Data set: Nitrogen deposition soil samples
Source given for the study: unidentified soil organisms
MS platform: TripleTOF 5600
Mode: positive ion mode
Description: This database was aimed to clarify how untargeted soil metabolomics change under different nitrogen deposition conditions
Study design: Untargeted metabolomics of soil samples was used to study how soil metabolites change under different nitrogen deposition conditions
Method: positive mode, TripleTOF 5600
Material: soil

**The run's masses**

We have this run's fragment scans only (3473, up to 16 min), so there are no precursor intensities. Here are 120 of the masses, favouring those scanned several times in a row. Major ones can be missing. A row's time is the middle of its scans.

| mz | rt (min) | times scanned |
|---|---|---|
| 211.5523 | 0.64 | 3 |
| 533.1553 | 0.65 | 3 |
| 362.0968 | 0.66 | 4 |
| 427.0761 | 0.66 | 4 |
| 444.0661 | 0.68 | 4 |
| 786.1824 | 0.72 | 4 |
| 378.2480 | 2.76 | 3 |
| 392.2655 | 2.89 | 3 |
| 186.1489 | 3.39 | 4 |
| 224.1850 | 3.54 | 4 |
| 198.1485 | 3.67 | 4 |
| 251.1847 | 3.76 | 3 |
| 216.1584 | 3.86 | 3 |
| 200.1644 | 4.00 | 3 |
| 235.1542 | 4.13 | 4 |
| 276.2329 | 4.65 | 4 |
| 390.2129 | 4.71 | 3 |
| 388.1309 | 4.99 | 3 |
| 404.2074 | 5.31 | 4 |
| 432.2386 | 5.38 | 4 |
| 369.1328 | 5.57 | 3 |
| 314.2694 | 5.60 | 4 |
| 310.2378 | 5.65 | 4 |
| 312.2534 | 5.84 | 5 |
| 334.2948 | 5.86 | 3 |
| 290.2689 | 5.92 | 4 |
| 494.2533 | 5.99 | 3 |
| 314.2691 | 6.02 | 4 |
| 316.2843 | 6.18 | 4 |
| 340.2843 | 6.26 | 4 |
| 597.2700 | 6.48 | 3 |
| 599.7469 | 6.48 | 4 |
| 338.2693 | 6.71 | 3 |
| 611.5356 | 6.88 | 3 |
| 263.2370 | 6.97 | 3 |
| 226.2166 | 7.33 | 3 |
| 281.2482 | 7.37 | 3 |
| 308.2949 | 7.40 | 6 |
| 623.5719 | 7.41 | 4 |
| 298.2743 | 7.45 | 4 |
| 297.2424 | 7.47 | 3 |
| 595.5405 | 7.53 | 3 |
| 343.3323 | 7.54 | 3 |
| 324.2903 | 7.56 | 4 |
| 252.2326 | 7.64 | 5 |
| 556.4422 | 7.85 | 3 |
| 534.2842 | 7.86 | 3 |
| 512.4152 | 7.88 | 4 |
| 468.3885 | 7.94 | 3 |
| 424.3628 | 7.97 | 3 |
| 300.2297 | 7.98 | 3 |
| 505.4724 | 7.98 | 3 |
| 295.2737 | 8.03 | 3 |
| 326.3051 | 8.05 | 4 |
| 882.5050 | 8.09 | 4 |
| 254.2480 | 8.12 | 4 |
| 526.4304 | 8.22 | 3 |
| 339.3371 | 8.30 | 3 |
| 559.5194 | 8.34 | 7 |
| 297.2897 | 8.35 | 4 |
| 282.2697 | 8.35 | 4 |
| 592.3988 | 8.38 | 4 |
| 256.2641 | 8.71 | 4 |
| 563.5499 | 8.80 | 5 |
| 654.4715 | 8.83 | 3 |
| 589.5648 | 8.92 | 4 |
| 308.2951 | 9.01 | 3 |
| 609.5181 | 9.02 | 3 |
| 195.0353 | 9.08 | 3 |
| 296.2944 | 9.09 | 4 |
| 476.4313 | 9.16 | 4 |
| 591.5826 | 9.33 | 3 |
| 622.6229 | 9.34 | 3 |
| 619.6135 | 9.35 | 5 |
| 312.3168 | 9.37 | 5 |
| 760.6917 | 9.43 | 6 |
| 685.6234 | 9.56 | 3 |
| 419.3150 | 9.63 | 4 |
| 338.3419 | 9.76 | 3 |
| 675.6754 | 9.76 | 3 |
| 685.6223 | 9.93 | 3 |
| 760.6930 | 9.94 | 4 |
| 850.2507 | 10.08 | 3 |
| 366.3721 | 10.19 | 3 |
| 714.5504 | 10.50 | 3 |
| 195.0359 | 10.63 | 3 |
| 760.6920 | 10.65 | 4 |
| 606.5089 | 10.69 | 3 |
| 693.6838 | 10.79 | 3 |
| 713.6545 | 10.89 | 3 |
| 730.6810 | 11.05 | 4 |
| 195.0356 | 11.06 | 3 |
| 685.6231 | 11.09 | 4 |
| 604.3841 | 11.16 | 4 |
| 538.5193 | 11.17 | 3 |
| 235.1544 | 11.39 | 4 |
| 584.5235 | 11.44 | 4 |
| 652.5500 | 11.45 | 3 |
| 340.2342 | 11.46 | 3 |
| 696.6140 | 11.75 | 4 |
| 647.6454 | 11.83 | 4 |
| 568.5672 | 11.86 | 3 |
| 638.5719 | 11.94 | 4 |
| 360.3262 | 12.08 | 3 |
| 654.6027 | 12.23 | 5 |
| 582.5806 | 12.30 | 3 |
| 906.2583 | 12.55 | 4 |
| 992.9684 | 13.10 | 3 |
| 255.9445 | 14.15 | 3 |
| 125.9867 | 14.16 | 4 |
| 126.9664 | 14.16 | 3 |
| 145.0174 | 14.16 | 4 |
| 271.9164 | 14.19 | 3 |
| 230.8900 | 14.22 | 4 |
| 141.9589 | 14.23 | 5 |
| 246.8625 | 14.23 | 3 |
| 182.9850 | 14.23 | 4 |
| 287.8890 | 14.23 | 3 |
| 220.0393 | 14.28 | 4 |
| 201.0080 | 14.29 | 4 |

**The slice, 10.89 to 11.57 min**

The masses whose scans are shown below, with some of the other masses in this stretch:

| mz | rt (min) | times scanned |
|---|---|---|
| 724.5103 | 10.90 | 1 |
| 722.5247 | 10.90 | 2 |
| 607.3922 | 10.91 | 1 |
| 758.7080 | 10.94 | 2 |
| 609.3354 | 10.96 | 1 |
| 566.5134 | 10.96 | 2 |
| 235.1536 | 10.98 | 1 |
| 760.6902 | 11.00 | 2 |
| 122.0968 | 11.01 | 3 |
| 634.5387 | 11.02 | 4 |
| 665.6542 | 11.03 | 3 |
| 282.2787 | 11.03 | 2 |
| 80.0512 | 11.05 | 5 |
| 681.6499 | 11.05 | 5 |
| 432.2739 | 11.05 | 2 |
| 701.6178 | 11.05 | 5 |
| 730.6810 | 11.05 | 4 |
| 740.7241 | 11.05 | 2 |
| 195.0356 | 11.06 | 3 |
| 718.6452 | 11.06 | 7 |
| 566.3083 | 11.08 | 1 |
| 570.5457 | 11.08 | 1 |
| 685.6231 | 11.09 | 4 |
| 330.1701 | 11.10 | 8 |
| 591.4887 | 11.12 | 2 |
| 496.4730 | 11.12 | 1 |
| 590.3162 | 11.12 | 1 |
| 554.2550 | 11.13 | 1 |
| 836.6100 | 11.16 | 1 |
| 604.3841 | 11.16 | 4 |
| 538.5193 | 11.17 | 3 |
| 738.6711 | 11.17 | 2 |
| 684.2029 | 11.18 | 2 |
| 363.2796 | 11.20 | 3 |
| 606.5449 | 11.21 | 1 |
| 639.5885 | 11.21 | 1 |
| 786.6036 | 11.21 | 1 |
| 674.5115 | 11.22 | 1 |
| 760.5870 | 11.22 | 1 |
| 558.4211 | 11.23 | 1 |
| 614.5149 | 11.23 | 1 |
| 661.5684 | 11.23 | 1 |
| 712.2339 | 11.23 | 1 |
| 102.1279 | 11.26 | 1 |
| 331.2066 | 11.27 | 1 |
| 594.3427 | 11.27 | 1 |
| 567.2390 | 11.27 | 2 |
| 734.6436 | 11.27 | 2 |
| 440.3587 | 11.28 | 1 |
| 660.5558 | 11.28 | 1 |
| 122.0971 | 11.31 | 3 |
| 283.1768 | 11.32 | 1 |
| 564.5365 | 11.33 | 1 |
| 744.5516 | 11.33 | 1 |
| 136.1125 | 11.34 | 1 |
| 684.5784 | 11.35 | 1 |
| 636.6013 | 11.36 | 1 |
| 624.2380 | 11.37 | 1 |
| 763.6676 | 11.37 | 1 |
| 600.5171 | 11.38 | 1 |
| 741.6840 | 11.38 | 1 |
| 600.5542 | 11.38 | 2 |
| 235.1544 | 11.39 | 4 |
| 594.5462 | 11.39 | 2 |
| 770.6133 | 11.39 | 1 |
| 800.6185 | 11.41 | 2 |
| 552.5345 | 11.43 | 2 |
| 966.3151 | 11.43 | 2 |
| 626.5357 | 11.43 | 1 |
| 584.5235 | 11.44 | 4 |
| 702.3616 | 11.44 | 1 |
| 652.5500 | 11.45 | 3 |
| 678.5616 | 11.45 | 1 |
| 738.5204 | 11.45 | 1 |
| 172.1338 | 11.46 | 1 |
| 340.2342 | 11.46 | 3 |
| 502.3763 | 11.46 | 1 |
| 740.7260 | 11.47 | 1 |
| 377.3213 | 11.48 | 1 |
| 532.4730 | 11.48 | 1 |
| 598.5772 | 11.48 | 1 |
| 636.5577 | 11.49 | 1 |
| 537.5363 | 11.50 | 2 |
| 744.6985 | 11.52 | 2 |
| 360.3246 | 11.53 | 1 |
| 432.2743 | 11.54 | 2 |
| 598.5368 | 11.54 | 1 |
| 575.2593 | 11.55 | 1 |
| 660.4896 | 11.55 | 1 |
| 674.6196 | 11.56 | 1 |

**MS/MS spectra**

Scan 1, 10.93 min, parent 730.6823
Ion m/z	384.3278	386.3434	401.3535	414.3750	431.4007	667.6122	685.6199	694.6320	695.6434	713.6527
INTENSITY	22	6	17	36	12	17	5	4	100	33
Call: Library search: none. Ranked ion formulas (unconfirmed): C46H88N3O3+ 0.73. If C46H88N3O3+: assigned ions: 713.6527 C46H85N2O3+, 695.6434 C46H83N2O2+, 685.6199 C44H81N2O3+, 667.6122 C44H79N2O2+, 431.4007 C28H51N2O+, 414.3750 C28H48NO+, 401.3535 C26H45N2O+, 386.3434 C26H44NO+, 384.3278 C26H42NO+. Neutral losses: NH3 to 713.6527, H2O + NH3 to 695.6434.

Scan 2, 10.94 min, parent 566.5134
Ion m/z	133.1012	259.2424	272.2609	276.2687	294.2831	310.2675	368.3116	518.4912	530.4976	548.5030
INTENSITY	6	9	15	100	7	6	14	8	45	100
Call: Likely formula C35H67NO4 ([M+H]+, ion C35H68NO4+). Likely class: Sphingolipids.
Fragment ions: 133.1012: C10H13+; 259.2424: C19H31+; 276.2687: C19H34N+; 518.4912: C34H64NO2+; 548.5030: C35H66NO3+

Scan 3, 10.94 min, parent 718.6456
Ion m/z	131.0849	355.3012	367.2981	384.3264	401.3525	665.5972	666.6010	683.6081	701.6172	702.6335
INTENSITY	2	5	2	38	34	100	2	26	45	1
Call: Likely formula C44H80N2O4 ([M+NH4]+, ion C44H84N3O4+).
Fragment ions: 355.3012: C25H39O+; 384.3264: C26H42NO+; 401.3525: C26H45N2O+; 665.5972: C44H77N2O2+; 683.6081: C44H79N2O3+; 701.6172: C44H81N2O4+

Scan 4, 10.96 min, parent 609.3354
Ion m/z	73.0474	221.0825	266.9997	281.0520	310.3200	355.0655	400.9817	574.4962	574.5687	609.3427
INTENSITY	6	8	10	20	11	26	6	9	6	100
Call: Tentative composition C34H50NaO8+. Another ion of the same compound would help confirm this.

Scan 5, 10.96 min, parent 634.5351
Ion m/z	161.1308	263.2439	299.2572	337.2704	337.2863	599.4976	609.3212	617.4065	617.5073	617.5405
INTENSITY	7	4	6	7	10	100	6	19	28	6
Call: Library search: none. Ranked ion formulas (unconfirmed): C34H72N3O7+ 0.71. The first would be C34H68N2O7 as [M+NH4]+. If C34H72N3O7+: fragment formulas: 617.5073 C34H69N2O7+, 599.4976 C34H67N2O6+, 337.2863 C20H37N2O2+, 337.2704 C16H37N2O5+, 299.2572 C18H35O3+. Neutral losses: NH3 to 617.5073, H2O + NH3 to 599.4976.

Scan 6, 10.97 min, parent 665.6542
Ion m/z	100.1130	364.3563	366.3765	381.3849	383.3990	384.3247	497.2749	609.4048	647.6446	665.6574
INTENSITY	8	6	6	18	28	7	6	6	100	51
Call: Likely formula C42H84N2O3 ([M+H]+, ion C42H85N2O3+). Likely class: Fatty Acyls.
Candidates for C42H84N2O3 [M+H]+, with the chance of each: CCCCCCCCCCCCCCCCCC(=O)NCCCCCCNC(=O)CCCCCCCCCCC(O)CCCCCC (in silico): 16%; CCCCCCCCCCCCCCCCCC(=O)NCCCCCCNC(=O)CC(O)CCCCCCCCCCCCCCC (in silico): 4%; other: 80%
Fragment ions: 100.1130: C6H14N+; 364.3563: C24H46NO+; 381.3849: C24H49N2O+; 383.3990: C24H51N2O+; 647.6446: C42H83N2O2+; 665.6574: C42H85N2O3+ precursor

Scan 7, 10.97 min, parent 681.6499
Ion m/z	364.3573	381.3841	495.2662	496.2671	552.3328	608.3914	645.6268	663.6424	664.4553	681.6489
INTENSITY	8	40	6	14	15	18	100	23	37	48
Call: Likely formula C42H84N2O4 ([M+H]+, ion C42H85N2O4+). Likely class: Fatty Acyls. This scan alone may not settle the call.
Candidates for C42H84N2O4 [M+H]+, with the chance of each: CCCCCCC(O)CCCCCCCCCCC(=O)NCCCCCCNC(=O)CCCCCCCCCCC(O)CCCCCC: 19%; CCCCCCCCC(O)CCCCCCCCC(=O)NCCCCCCNC(=O)CCCCCCCCC(O)CCCCCCCC: 4%; other: 77%
Fragment ions: 364.3573: C24H46NO+; 381.3841: C24H49N2O+; 645.6268: C42H81N2O2+; 663.6424: C42H83N2O3+; 681.6489: C42H85N2O4+ precursor

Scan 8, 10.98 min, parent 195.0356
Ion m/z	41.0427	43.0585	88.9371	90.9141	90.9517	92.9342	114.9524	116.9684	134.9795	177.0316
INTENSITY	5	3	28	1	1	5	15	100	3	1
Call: Likely inorganic or metal-containing ion.

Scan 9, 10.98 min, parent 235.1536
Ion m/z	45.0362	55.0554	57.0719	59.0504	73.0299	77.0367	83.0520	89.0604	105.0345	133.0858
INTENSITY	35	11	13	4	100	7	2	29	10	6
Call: The ion is C11H23O5+. This scan alone may not settle the call. Much of the strong signal is not assigned to this ion.

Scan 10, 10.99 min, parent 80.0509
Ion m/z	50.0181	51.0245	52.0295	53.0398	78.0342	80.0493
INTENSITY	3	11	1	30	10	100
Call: The ion is C5H6N+.

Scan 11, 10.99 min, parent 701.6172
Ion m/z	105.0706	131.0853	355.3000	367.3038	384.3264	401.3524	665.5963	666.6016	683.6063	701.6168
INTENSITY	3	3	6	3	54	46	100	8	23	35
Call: Tentatively CCCCCCC(O)CCCCCCCCCCC(=O)NCc1cccc(CNC(=O)CCCCCCCCCCC(O)CCCCCC)c1 or a related isomer (C44H80N2O4, [M+H]+). Likely class: Fatty Acyls.
Fragment ions: 355.3000: C25H39O+; 384.3264: C26H42NO+; 401.3524: C26H45N2O+; 665.5963: C44H77N2O2+; 683.6063: C44H79N2O3+; 701.6168: C44H81N2O4+ precursor

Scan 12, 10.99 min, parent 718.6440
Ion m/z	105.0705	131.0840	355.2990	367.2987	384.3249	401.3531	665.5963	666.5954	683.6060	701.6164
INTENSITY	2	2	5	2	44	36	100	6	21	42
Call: Likely formula C44H80N2O4 ([M+NH4]+, ion C44H84N3O4+).
Fragment ions: 355.2990: C25H39O+; 401.3531: C26H45N2O+; 665.5963: C44H77N2O2+; 666.5954: C43H76N3O2+; 683.6060: C44H79N2O3+; 701.6164: C44H81N2O4+

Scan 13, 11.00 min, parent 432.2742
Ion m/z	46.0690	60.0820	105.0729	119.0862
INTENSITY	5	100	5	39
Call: The ion is C25H38NO5+. Another ion of the same compound would help confirm this.

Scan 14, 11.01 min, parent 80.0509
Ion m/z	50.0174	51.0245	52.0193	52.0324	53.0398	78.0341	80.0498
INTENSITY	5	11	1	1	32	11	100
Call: The ion is C5H6N+.

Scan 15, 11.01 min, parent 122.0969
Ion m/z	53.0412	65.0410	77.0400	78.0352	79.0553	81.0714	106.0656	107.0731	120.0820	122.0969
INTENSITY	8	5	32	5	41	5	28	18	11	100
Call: Likely formula C8H11N ([M+H]+, ion C8H12N+). Likely class: Pyridines and derivatives. This scan alone may not settle the call.
Candidates for C8H11N [M+H]+, with the chance of each: 2,4,6-Trimethylpyridine, Cc1cc(C)nc(C)c1: 43%; 2,3,6-trimethylpyridine, Cc1ccc(C)c(C)n1: 6%; other: 51%
Fragment ions: 79.0553: C6H7+; 106.0656: C7H8N+; 107.0731: C7H9N+•; 122.0969: C8H12N+ precursor

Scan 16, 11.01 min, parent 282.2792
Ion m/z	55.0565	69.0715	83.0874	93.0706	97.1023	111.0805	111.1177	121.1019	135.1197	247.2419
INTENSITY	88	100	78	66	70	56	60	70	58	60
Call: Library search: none. No formula scored well. Neutral losses: H2O + NH3 to 247.2419. Low-mass fragments fit 111.1177 C8H15+, 97.1023 C7H13+.

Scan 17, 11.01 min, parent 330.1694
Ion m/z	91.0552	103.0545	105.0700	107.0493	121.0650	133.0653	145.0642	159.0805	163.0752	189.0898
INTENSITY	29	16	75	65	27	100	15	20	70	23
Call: The ion is C19H24NO4+. Likely class: Benzene and substituted derivatives.
Fragment ions: 91.0552: C7H7+; 103.0545: C8H7+; 105.0700: C8H9+; 107.0493: C7H7O+; 121.0650: C8H9O+; 133.0653: C9H9O+; 145.0642: C10H9O+; 159.0805: C11H11O+; 163.0752: C10H11O2+; 189.0898: C12H13O2+

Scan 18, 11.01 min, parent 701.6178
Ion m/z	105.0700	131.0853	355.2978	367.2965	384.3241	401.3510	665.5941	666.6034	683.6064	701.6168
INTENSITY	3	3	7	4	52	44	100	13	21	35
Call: Tentatively CCCCCCC(O)CCCCCCCCCCC(=O)NCc1cccc(CNC(=O)CCCCCCCCCCC(O)CCCCCC)c1 or a related isomer (C44H80N2O4, [M+H]+). Likely class: Fatty Acyls.
Fragment ions: 401.3510: C26H45N2O+; 665.5941: C44H77N2O2+; 666.6034: C44H78N2O2+•; 683.6064: C44H79N2O3+; 701.6168: C44H81N2O4+ precursor

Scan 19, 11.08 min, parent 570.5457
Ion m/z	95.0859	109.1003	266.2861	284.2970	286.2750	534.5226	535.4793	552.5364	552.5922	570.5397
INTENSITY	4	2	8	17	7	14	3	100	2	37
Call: [M+H]+ of Cer 35:0;O3, C35H71NO4.
Fragment ions: 266.2861: C18H36N+; 286.2750: C17H36NO2+; 534.5226: C35H68NO2+; 552.5364: C35H70NO3+; 570.5397: C35H72NO4+ precursor

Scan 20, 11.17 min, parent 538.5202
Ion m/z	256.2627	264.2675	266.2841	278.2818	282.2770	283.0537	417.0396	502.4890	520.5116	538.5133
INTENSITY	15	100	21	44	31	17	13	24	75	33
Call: Fragments are those of a ceramide. Mass fits Cer 34:1;O2, C34H67NO3, as [M+H]+. Only the total of carbons and double bonds is known.
Fragment ions: 256.2627: C16H34NO+; 264.2675: C18H34N+; 266.2841: C18H36N+; 520.5116: C34H66NO2+; 538.5133: C34H68NO3+ precursor

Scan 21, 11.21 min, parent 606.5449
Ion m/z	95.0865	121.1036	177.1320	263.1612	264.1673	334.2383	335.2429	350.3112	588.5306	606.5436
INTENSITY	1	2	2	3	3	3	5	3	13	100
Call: Tentative composition C38H72NO4+. This scan alone may not settle the call.

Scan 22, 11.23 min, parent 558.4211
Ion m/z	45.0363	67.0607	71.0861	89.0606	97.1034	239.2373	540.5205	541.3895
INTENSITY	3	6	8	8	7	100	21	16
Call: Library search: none. No formula scored well. Low-mass fragments fit 89.0606 C4H9O2+, 71.0861 C5H11+.

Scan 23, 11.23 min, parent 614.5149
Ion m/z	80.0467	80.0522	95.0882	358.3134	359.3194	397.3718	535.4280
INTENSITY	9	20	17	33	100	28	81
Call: Tentative composition C37H69NNaO4+. Another ion of the same compound would help confirm this.

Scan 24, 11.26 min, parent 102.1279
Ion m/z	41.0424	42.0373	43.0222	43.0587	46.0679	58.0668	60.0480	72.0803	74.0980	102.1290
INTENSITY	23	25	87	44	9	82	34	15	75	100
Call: Tentative composition C6H16N+. This spectrum alone may not be enough to confirm it. Much of the strong signal is not assigned to this ion.

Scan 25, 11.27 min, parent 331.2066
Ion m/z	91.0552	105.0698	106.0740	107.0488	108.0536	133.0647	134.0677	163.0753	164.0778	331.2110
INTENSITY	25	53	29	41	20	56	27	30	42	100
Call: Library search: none. No formula scored well. Low-mass fragments fit 105.0698 C8H9+, 91.0552 C7H7+. Possible markers: 91.0552 (benzyl or tropylium).

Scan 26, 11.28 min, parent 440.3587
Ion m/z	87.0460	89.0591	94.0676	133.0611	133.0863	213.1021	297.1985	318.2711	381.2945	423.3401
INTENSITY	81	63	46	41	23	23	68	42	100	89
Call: Tentative composition C22H50NO7+. This spectrum alone may not be enough to confirm it. Much of the strong signal is not assigned to this ion.

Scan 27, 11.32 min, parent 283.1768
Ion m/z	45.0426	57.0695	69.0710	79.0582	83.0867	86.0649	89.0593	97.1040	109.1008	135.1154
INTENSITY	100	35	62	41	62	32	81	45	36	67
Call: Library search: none. No formula scored well. Low-mass fragments fit 109.1008 C8H13+, 89.0593 C4H9O2+, 69.0710 C5H9+, 57.0695 C4H9+. Possible markers: 89.0593 (polyethylene glycol unit).

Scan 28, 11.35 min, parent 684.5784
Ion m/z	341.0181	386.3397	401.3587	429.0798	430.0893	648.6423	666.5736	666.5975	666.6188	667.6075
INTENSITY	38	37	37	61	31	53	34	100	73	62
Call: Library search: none. No formula scored well.

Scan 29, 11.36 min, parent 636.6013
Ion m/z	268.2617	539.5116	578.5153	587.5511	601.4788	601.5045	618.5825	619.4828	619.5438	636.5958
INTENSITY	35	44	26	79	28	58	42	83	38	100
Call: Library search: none. No formula scored well.

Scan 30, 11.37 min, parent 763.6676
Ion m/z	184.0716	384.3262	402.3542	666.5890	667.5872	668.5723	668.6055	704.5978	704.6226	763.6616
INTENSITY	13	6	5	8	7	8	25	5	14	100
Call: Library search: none. No formula scored well. Neutral losses: C3H9N to 704.5978.

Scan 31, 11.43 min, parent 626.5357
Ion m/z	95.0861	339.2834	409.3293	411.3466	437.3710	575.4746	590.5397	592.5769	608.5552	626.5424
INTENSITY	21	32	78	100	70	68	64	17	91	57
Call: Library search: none. No formula scored well. Low-mass fragments fit 95.0861 C7H11+.

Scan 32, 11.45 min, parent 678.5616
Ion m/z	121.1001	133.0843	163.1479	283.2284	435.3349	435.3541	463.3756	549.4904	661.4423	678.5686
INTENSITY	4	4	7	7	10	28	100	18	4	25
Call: Tentative composition C41H76NO6+. This scan alone may not settle the call.
Fragment ions: 121.1001: C9H13+; 163.1479: C12H19+; 283.2284: C17H31O3+; 463.3756: C29H51O4+; 678.5686: C41H76NO6+ precursor

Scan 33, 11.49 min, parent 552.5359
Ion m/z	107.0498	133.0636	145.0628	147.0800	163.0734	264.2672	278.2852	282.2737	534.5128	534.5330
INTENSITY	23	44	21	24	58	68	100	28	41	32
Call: Tentative composition C35H70NO3+. This scan alone may not settle the call.

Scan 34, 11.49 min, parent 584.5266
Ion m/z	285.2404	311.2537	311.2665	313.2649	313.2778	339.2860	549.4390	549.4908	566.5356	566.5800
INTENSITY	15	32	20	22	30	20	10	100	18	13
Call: The ion is C35H70NO5+. This scan alone may not settle the call.

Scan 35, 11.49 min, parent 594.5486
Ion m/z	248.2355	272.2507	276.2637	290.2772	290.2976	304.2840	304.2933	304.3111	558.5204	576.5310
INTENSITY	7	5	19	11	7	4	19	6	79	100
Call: Tentative composition C37H72NO4+. This scan alone may not settle the call.

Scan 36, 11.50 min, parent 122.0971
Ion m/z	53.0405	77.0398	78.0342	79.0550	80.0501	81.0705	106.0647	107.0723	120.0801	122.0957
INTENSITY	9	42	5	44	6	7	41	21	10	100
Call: The ion is C8H12N+. Likely class: Pyridines and derivatives.
Fragment ions: 78.0342: C5H4N+; 79.0550: C6H7+; 80.0501: C5H6N+; 81.0705: C6H9+; 106.0647: C7H8N+; 107.0723: C7H9N+•; 122.0957: C8H12N+ precursor

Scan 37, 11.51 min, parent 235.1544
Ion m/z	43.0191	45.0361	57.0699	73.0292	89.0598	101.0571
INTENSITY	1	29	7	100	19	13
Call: Likely formula C11H22O5 ([M+H]+, ion C11H23O5+). Likely class: Carboxylic acids and derivatives.
Candidates for C11H22O5 [M+H]+, with the chance of each: 2-[2-(2-butoxyethoxy)ethoxy]ethyl formate, CCCCOCCOCCOCCOC=O: 23%; other: 77%
Fragment ions: 57.0699: C4H9+; 73.0292: C3H5O2+; 89.0598: C4H9O2+

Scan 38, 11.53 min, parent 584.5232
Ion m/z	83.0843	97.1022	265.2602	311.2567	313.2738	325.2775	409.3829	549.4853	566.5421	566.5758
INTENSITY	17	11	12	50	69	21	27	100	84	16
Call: The fragments point to diacylglycerol: DG 16:0_16:1, C35H66O5, [M+NH4]+. Chain lengths come from the fragments; sn-positions and double-bond positions are open.
Fragment ions: 97.1022: C7H13+; 311.2567: C19H35O3+; 313.2738: C19H37O3+; 549.4853: C35H65O4+

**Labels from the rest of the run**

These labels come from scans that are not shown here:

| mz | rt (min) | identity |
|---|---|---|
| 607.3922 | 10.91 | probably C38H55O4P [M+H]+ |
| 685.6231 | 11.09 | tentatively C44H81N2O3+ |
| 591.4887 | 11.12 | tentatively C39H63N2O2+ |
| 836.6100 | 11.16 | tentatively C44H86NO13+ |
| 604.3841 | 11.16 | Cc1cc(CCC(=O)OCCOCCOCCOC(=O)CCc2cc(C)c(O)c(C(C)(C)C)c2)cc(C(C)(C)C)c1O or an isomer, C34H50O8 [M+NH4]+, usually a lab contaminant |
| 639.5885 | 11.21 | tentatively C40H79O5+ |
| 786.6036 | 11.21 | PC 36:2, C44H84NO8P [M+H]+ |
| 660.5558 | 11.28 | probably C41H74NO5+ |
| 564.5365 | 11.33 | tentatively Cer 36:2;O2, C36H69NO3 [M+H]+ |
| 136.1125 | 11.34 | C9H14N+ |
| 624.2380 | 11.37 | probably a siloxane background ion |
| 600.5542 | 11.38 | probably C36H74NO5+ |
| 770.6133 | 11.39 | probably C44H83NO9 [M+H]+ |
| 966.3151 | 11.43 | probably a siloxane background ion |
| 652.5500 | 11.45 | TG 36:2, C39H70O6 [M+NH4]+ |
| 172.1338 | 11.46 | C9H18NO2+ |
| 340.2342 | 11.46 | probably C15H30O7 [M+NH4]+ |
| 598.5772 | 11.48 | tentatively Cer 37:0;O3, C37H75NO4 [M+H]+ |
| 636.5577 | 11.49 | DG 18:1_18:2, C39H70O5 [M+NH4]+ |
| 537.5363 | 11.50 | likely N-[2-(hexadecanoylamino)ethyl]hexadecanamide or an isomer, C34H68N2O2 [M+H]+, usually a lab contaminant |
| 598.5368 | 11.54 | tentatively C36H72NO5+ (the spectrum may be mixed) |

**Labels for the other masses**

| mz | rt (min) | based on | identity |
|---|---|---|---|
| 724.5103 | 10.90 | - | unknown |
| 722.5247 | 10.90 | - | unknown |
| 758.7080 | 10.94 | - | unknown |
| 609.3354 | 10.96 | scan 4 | tentatively C34H50NaO8+ |
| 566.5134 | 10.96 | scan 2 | probably C35H67NO4 [M+H]+ |
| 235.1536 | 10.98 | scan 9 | probably C11H23O5+ (the spectrum may be mixed) |
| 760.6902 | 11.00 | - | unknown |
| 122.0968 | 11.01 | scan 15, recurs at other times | probably C8H11N [M+H]+ (perhaps background, or a peak's tail) |
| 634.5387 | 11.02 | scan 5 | unknown |
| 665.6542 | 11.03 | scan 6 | probably C42H84N2O3 [M+H]+ |
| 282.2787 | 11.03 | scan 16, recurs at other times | unknown (perhaps background, or a peak's tail) |
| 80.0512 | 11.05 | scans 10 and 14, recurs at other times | probably C5H6N+ (perhaps background, or a peak's tail) |
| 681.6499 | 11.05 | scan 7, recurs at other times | probably C42H84N2O4 [M+H]+ (perhaps background, or a peak's tail) |
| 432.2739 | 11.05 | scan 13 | probably C25H38NO5+ |
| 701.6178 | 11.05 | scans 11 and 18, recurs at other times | tentatively CCCCCCC(O)CCCCCCCCCCC(=O)NCc1cccc(CNC(=O)CCCCCCCCCCC(O)CCCCCC)c1 or an isomer, C44H80N2O4 [M+H]+, usually a lab contaminant (perhaps background, or a peak's tail) |
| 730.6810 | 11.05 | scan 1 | unknown |
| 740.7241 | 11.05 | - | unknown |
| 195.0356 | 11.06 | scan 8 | probably an inorganic or metal-containing ion |
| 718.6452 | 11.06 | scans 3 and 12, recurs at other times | probably C44H80N2O4 [M+NH4]+ (perhaps background, or a peak's tail) |
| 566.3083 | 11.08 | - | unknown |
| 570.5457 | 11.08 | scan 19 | Cer 35:0;O3, C35H71NO4 [M+H]+ |
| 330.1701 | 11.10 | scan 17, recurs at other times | C19H24NO4+ (perhaps background, or a peak's tail) |
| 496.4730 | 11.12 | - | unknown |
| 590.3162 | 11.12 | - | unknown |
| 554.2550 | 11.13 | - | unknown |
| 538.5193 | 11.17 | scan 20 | Cer 34:1;O2, C34H67NO3 [M+H]+ |
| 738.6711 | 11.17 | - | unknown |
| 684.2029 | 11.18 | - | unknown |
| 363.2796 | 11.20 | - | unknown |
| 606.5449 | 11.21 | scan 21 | tentatively C38H72NO4+ |
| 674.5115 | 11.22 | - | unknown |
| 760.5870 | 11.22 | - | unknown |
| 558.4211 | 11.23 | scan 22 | unknown |
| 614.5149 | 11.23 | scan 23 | tentatively C37H69NNaO4+ |
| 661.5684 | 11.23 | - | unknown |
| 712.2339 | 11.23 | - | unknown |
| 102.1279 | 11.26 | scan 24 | tentatively C6H16N+ (the spectrum may be mixed) |
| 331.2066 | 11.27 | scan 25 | unknown |
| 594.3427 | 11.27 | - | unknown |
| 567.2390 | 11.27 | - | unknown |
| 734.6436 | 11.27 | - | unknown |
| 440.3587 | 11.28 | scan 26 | tentatively C22H50NO7+ (the spectrum may be mixed) |
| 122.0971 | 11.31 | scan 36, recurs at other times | C8H12N+ (perhaps background, or a peak's tail) |
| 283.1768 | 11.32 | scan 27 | unknown |
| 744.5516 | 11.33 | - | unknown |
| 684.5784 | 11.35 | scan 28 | unknown |
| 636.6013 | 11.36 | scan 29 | unknown |
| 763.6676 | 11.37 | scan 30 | unknown |
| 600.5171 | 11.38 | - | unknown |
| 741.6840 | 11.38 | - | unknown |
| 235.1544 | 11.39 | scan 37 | probably C11H22O5 [M+H]+ |
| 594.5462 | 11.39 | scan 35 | tentatively C37H72NO4+ |
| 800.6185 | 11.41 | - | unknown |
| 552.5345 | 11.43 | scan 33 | tentatively C35H70NO3+ |
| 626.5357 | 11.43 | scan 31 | unknown |
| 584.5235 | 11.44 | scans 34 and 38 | DG 16:0_16:1, C35H66O5 [M+NH4]+ |
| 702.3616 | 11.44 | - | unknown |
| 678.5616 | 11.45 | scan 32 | tentatively C41H76NO6+ |
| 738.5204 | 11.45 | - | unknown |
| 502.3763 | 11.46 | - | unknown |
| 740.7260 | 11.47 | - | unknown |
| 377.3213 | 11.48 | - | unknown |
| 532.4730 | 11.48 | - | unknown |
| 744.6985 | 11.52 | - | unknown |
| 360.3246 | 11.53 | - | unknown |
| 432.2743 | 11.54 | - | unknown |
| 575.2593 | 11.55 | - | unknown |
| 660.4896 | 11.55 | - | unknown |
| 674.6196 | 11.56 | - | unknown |